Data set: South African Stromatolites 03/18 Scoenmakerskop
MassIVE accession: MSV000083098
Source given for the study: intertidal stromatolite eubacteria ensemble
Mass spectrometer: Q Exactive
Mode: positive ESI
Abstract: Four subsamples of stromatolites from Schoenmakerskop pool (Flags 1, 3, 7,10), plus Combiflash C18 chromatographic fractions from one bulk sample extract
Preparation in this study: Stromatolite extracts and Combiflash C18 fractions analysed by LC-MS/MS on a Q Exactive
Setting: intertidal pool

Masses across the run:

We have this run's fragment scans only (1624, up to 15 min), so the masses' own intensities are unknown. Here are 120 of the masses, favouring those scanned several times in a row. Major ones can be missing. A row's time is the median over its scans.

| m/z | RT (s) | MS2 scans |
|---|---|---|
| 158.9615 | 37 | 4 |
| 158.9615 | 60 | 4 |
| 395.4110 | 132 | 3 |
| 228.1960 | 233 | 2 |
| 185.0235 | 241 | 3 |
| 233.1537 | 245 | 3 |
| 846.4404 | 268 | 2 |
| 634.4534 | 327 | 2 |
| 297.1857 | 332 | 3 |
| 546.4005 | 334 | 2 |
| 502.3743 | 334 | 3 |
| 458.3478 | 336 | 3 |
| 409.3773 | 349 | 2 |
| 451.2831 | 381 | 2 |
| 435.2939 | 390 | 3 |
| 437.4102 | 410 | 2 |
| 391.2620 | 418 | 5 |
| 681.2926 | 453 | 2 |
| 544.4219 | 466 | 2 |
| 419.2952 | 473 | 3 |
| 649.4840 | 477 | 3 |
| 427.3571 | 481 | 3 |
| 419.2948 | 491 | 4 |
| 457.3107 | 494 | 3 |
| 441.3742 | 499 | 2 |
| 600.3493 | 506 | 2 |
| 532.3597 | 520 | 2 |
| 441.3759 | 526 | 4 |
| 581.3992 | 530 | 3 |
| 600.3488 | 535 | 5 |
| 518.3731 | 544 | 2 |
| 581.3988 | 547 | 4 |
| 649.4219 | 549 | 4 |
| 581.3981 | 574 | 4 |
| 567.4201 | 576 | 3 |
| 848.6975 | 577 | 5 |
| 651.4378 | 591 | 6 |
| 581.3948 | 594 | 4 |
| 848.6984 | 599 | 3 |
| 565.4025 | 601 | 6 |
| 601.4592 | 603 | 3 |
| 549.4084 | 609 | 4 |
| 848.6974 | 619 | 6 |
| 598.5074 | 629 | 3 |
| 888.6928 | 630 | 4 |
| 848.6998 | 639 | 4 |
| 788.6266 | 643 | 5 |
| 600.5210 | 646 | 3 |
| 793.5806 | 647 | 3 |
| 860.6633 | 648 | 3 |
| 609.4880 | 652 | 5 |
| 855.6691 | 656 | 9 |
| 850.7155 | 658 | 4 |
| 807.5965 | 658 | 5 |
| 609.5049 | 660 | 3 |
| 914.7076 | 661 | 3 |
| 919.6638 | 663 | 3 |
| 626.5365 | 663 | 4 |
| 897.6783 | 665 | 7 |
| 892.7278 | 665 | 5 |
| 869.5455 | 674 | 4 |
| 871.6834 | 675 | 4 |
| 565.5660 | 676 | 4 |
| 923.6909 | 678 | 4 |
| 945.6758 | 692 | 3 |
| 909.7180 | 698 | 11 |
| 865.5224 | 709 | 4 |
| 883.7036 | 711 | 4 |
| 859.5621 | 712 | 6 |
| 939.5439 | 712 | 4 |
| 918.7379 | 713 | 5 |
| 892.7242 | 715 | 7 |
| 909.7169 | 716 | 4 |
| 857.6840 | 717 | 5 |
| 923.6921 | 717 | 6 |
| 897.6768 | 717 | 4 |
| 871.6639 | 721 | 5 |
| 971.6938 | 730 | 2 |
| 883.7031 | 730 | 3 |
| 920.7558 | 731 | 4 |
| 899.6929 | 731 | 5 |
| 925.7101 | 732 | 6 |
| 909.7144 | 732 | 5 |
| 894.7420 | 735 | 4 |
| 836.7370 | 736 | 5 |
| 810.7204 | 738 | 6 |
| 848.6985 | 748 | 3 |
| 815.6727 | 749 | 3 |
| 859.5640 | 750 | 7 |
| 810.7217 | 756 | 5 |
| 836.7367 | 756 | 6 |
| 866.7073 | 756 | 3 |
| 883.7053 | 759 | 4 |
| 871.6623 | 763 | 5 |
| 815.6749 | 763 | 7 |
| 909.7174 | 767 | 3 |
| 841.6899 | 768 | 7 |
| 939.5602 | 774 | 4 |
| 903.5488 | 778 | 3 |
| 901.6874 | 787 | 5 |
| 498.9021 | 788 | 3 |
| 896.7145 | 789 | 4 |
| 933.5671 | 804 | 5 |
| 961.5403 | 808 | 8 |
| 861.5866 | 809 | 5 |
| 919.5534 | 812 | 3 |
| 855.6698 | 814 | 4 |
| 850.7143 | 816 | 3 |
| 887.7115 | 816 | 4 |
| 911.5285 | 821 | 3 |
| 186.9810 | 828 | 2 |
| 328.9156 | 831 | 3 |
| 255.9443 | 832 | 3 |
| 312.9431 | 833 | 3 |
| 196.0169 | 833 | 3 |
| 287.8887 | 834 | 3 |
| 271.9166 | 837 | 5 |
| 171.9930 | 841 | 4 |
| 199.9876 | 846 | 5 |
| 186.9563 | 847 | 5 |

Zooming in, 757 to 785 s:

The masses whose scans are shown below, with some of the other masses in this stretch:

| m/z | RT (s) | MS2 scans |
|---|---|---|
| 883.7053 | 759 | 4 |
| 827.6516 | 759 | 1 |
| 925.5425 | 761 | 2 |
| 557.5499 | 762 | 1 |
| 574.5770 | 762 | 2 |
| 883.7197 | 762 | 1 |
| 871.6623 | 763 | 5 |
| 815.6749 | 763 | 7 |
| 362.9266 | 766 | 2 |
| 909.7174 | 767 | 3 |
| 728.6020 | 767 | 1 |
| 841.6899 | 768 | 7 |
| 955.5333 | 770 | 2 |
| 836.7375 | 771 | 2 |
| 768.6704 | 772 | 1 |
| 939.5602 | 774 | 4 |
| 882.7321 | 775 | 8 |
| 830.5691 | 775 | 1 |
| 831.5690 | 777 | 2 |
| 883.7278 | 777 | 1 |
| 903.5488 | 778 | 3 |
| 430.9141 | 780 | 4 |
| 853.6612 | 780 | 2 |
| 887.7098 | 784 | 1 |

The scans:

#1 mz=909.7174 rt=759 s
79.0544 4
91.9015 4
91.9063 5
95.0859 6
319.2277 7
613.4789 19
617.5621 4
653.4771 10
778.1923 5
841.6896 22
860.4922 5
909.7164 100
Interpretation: Low-mass fragments fit 95.0859 C7H11+, 79.0544 C6H7+.

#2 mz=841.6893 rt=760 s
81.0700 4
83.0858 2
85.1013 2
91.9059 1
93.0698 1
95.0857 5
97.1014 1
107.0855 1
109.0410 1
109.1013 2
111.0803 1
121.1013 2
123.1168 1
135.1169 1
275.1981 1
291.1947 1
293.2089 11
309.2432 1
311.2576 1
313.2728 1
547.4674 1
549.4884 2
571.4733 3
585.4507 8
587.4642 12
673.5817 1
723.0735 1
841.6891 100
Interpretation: Best ion formula, uncertain: C51H94NaO7+.
Peaks: 81.0700 C6H9+; 83.0858 C6H11+; 85.1013 C6H13+; 93.0698 C7H9+; 95.0857 C7H11+; 97.1014 C7H13+; 107.0855 C8H11+; 109.1013 C8H13+; 111.0803 C7H11O+; 121.1013 C9H13+; 123.1168 C9H15+; 135.1169 C10H15+; 275.1981 C16H28NaO2+; 291.1947 C18H27O3+; 293.2089 C16H30NaO3+; 309.2432 C19H33O3+; 311.2576 C19H35O3+; 549.4884 C35H65O4+; 571.4733 C37H63O4+; 585.4507 C35H62NaO5+; 587.4642 C35H64NaO5+; 841.6891 C51H94NaO7+ precursor

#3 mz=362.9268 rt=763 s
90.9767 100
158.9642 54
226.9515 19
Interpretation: Likely salt cluster ion. (p = 0.80)

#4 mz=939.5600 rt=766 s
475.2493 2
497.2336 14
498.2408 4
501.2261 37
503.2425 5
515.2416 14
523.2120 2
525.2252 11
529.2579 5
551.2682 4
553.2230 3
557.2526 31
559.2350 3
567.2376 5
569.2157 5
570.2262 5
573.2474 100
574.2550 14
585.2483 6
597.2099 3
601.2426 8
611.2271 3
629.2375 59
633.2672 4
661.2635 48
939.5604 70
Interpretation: Best ion formula, uncertain: C56H76N4NaO7+. This ion alone may not settle the call. (p = 0.58).
Peaks: 569.2157 C33H30N4NaO4+; 573.2474 C33H34N4NaO4+; 601.2426 C34H34N4NaO5+; 629.2375 C35H34N4NaO6+; 633.2672 C35H38N4NaO6+; 661.2635 C36H38N4NaO7+; 939.5604 C56H76N4NaO7+ precursor

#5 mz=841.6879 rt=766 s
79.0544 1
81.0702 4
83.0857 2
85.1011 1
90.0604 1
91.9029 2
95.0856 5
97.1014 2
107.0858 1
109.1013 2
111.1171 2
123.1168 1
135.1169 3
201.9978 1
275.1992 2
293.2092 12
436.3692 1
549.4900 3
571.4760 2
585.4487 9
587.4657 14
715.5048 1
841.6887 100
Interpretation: Best ion formula, uncertain: C51H94NaO7+.
Peaks: 79.0544 C6H7+; 81.0702 C6H9+; 83.0857 C6H11+; 85.1011 C6H13+; 95.0856 C7H11+; 97.1014 C7H13+; 107.0858 C8H11+; 109.1013 C8H13+; 111.1171 C8H15+; 123.1168 C9H15+; 135.1169 C10H15+; 275.1992 C16H28NaO2+; 293.2092 C16H30NaO3+; 549.4900 C35H65O4+; 585.4487 C35H62NaO5+; 841.6887 C51H94NaO7+ precursor

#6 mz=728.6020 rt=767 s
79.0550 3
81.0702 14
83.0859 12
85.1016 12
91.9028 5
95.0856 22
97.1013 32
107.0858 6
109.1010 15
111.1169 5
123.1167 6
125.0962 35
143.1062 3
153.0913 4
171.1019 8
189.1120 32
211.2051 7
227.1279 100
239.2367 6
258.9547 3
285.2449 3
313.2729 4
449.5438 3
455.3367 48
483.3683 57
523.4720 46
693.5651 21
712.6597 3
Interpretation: Best ion formula, uncertain: C42H82NO8+.
Peaks: 81.0702 C6H9+; 83.0859 C6H11+; 85.1016 C6H13+; 95.0856 C7H11+; 97.1013 C7H13+; 107.0858 C8H11+; 109.1010 C8H13+; 111.1169 C8H15+; 123.1167 C9H15+; 125.0962 C8H13O+; 153.0913 C9H13O2+; 171.1019 C9H15O3+; 189.1120 C9H17O4+; 211.2051 C14H27O+; 227.1279 C12H19O4+; 239.2367 C16H31O+; 455.3367 C26H47O6+; 483.3683 C28H51O6+; 523.4720 C33H63O4+; 693.5651 C42H77O7+ (H2O + NH3 lost)

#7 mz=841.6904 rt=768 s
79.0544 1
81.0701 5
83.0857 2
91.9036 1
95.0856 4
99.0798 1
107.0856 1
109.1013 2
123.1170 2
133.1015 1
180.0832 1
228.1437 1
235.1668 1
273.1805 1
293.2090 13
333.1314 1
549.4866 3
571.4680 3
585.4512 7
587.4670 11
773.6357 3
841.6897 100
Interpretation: Best ion formula, uncertain: C51H94NaO7+.
Peaks: 79.0544 C6H7+; 81.0701 C6H9+; 83.0857 C6H11+; 95.0856 C7H11+; 99.0798 C6H11O+; 107.0856 C8H11+; 109.1013 C8H13+; 123.1170 C9H15+; 133.1015 C10H13+; 235.1668 C13H24NaO2+; 293.2090 C16H30NaO3+; 333.1314 C16H22NaO6+; 585.4512 C35H62NaO5+; 841.6897 C51H94NaO7+ precursor

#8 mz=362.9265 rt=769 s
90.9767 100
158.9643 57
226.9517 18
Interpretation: Likely salt cluster ion. (p = 0.80)

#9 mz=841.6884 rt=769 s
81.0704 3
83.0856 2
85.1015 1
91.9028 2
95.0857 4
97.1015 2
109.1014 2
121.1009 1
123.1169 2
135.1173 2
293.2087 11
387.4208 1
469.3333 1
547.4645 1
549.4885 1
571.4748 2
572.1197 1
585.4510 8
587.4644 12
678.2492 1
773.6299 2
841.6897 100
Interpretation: Best ion formula, uncertain: C51H94NaO7+.
Peaks: 81.0704 C6H9+; 83.0856 C6H11+; 85.1015 C6H13+; 95.0857 C7H11+; 97.1015 C7H13+; 109.1014 C8H13+; 121.1009 C9H13+; 123.1169 C9H15+; 135.1173 C10H15+; 293.2087 C16H30NaO3+; 549.4885 C35H65O4+; 571.4748 C37H63O4+; 585.4510 C35H62NaO5+; 587.4644 C35H64NaO5+; 841.6897 C51H94NaO7+ precursor

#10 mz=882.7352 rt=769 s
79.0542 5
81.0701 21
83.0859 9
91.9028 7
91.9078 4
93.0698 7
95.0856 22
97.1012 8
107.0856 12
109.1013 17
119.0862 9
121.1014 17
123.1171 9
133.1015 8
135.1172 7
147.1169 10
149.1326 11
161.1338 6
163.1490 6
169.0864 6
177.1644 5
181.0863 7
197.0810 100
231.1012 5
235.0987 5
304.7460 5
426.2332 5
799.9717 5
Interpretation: Likely Ubiquinol, COc1c(O)c(C)c(CC=C(C)CCC=C(C)CCC=C(C)CCC=C(C)CCC=C(C)CCC=C(C)CCC=C(C)CCC=C(C)CCC=C(C)CCC=C(C)C)c(O)c1OC (C59H92O4, [M+NH4]+). (p = 0.71).
Peaks: 79.0542 C6H7+; 81.0701 C6H9+; 83.0859 C6H11+; 93.0698 C7H9+; 95.0856 C7H11+; 97.1012 C7H13+; 107.0856 C8H11+; 109.1013 C8H13+; 119.0862 C9H11+; 121.1014 C9H13+; 123.1171 C9H15+; 133.1015 C10H13+; 135.1172 C10H15+; 147.1169 C11H15+; 149.1326 C11H17+; 163.1490 C12H19+; 169.0864 C9H13O3+; 177.1644 C13H21+; 181.0863 C10H13O3+; 197.0810 C10H13O4+; 231.1012 C14H15O3+
Structure candidates for C59H92O4 [M+NH4]+, most likely first: 0.71 Ubiquinol, COc1c(O)c(C)c(CC=C(C)CCC=C(C)CCC=C(C)CCC=C(C)CCC=C(C)CCC=C(C)CCC=C(C)CCC=C(C)CCC=C(C)CCC=C(C)C)c(O)c1OC; 0.29 other

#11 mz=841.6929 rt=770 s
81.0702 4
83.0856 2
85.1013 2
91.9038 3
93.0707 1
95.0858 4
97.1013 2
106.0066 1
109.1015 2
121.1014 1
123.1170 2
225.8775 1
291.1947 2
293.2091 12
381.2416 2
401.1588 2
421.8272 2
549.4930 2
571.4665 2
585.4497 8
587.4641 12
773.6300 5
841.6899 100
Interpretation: Best ion formula, uncertain: C51H94NaO7+.
Peaks: 81.0702 C6H9+; 83.0856 C6H11+; 85.1013 C6H13+; 93.0707 C7H9+; 95.0858 C7H11+; 97.1013 C7H13+; 109.1015 C8H13+; 121.1014 C9H13+; 123.1170 C9H15+; 291.1947 C18H27O3+; 293.2091 C16H30NaO3+; 585.4497 C35H62NaO5+; 587.4641 C35H64NaO5+; 841.6899 C51H94NaO7+ precursor

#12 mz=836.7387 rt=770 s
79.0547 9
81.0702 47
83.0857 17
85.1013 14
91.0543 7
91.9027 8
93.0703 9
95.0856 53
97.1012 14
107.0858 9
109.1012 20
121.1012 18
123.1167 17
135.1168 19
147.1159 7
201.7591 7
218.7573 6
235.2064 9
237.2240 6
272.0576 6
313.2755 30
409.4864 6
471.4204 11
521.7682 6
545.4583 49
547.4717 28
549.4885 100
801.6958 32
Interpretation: Best ion formula, uncertain: C51H98NO7+.
Peaks: 79.0547 C6H7+; 81.0702 C6H9+; 83.0857 C6H11+; 85.1013 C6H13+; 91.0543 C7H7+; 93.0703 C7H9+; 95.0856 C7H11+; 97.1012 C7H13+; 107.0858 C8H11+; 109.1012 C8H13+; 121.1012 C9H13+; 123.1167 C9H15+; 135.1168 C10H15+; 235.2064 C16H27O+; 547.4717 C35H63O4+; 549.4885 C35H65O4+; 801.6958 C51H93O6+ (H2O + NH3 lost)

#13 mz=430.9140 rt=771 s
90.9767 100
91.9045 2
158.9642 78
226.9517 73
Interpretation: Likely salt cluster ion. (p = 0.84)

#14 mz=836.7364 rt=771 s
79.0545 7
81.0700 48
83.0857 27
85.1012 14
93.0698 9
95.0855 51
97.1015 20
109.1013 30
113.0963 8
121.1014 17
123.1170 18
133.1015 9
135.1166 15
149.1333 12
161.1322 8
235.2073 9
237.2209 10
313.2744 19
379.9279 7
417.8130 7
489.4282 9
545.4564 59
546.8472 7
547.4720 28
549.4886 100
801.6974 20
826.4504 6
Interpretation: Best ion formula, uncertain: C51H98NO7+.
Peaks: 79.0545 C6H7+; 81.0700 C6H9+; 83.0857 C6H11+; 85.1012 C6H13+; 93.0698 C7H9+; 95.0855 C7H11+; 97.1015 C7H13+; 109.1013 C8H13+; 113.0963 C7H13O+; 121.1014 C9H13+; 123.1170 C9H15+; 133.1015 C10H13+; 135.1166 C10H15+; 149.1333 C11H17+; 161.1322 C12H17+; 237.2209 C16H29O+; 313.2744 C19H37O3+; 547.4720 C35H63O4+; 549.4886 C35H65O4+; 801.6974 C51H93O6+ (H2O + NH3 lost)

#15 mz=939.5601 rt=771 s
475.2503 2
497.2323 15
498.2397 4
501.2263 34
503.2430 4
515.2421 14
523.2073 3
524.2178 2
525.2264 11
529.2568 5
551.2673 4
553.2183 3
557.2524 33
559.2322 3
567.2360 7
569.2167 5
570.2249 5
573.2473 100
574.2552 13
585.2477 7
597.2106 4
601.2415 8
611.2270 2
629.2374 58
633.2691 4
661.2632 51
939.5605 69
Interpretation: Best ion formula, uncertain: C56H76N4NaO7+. This ion alone may not settle the call. (p = 0.70).
Peaks: 569.2167 C33H30N4NaO4+; 573.2473 C33H34N4NaO4+; 585.2477 C34H34N4NaO4+; 597.2106 C34H30N4NaO5+; 601.2415 C34H34N4NaO5+; 629.2374 C35H34N4NaO6+; 661.2632 C36H38N4NaO7+; 939.5605 C56H76N4NaO7+ precursor

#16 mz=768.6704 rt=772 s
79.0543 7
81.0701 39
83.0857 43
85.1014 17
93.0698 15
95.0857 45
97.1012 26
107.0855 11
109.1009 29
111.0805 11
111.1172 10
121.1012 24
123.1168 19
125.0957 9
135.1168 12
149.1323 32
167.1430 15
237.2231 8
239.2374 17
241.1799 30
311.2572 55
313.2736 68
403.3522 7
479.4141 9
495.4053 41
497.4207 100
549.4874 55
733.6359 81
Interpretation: Low-mass fragments fit 167.1430 C11H19O+, 149.1323 C11H17+, 135.1168 C10H15+, 123.1168 C9H15+, 121.1012 C9H13+, 111.1172 C8H15+, 111.0805 C7H11O+, 109.1009 C8H13+, 107.0855 C8H11+, 97.1012 C7H13+, 95.0857 C7H11+, 93.0698 C7H9+, 85.1014 C6H13+, 83.0857 C6H11+, 81.0701 C6H9+, 79.0543 C6H7+. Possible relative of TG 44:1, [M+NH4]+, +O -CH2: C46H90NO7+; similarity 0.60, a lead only.

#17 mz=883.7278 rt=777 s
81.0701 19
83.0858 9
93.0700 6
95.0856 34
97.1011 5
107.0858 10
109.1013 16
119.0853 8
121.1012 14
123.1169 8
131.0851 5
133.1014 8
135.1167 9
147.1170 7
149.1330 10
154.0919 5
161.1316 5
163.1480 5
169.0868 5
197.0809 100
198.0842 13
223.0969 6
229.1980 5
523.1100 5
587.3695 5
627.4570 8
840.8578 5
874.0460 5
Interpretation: Low-mass fragments fit 163.1480 C12H19+, 149.1330 C11H17+, 147.1170 C11H15+, 135.1167 C10H15+, 133.1014 C10H13+, 123.1169 C9H15+, 121.1012 C9H13+, 119.0853 C9H11+, 109.1013 C8H13+, 107.0858 C8H11+, 97.1011 C7H13+, 95.0856 C7H11+, 93.0700 C7H9+, 83.0858 C6H11+, 81.0701 C6H9+.

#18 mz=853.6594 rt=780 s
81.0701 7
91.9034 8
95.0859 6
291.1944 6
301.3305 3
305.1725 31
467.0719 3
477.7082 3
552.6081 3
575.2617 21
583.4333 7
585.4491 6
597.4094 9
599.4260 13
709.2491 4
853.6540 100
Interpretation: Low-mass fragments fit 95.0859 C7H11+, 81.0701 C6H9+.

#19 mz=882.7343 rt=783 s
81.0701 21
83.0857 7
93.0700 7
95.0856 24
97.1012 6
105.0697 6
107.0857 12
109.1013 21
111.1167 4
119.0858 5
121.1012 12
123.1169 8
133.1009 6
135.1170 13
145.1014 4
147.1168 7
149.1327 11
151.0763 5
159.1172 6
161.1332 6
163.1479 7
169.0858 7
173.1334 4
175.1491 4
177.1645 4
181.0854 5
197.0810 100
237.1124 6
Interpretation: [M+NH4]+ of C59H92O4; best candidate, uncertain: Ubiquinol, COc1c(O)c(C)c(CC=C(C)CCC=C(C)CCC=C(C)CCC=C(C)CCC=C(C)CCC=C(C)CCC=C(C)CCC=C(C)CCC=C(C)CCC=C(C)C)c(O)c1OC. (p = 0.69).
Peaks: 81.0701 C6H9+; 83.0857 C6H11+; 93.0700 C7H9+; 95.0856 C7H11+; 97.1012 C7H13+; 105.0697 C8H9+; 107.0857 C8H11+; 109.1013 C8H13+; 111.1167 C8H15+; 119.0858 C9H11+; 121.1012 C9H13+; 123.1169 C9H15+; 133.1009 C10H13+; 135.1170 C10H15+; 145.1014 C11H13+; 147.1168 C11H15+; 149.1327 C11H17+; 151.0763 C9H11O2+; 159.1172 C12H15+; 161.1332 C12H17+; 163.1479 C12H19+; 169.0858 C9H13O3+; 173.1334 C13H17+; 175.1491 C13H19+; 181.0854 C10H13O3+; 197.0810 C10H13O4+; 237.1124 C13H17O4+
Structure candidates for C59H92O4 [M+NH4]+, most likely first: 0.69 Ubiquinol, COc1c(O)c(C)c(CC=C(C)CCC=C(C)CCC=C(C)CCC=C(C)CCC=C(C)CCC=C(C)CCC=C(C)CCC=C(C)CCC=C(C)CCC=C(C)C)c(O)c1OC; 0.31 other

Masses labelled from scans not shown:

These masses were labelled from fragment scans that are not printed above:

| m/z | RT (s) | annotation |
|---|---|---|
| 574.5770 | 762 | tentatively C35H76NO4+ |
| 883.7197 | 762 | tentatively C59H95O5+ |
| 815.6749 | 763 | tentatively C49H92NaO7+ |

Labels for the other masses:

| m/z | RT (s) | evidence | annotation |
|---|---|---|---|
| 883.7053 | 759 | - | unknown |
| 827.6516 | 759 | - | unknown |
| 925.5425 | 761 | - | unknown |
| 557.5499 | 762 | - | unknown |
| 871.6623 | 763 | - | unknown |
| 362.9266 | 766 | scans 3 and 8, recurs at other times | probably a salt cluster ion (perhaps background, or a peak's tail) |
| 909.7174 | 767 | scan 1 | unknown |
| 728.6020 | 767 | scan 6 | tentatively C42H82NO8+ |
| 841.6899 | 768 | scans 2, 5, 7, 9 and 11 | tentatively C51H94NaO7+ |
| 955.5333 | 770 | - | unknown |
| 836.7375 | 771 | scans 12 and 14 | tentatively C51H98NO7+ |
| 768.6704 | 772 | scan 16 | unknown |
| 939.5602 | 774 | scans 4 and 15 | tentatively C56H76N4NaO7+ |
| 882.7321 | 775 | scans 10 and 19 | likely Ubiquinol, C59H92O4 [M+NH4]+ |
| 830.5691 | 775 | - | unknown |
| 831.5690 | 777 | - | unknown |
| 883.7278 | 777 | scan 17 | unknown |
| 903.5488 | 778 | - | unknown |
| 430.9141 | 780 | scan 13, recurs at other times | probably a salt cluster ion (perhaps background, or a peak's tail) |
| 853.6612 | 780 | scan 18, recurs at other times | unknown (perhaps background, or a peak's tail) |
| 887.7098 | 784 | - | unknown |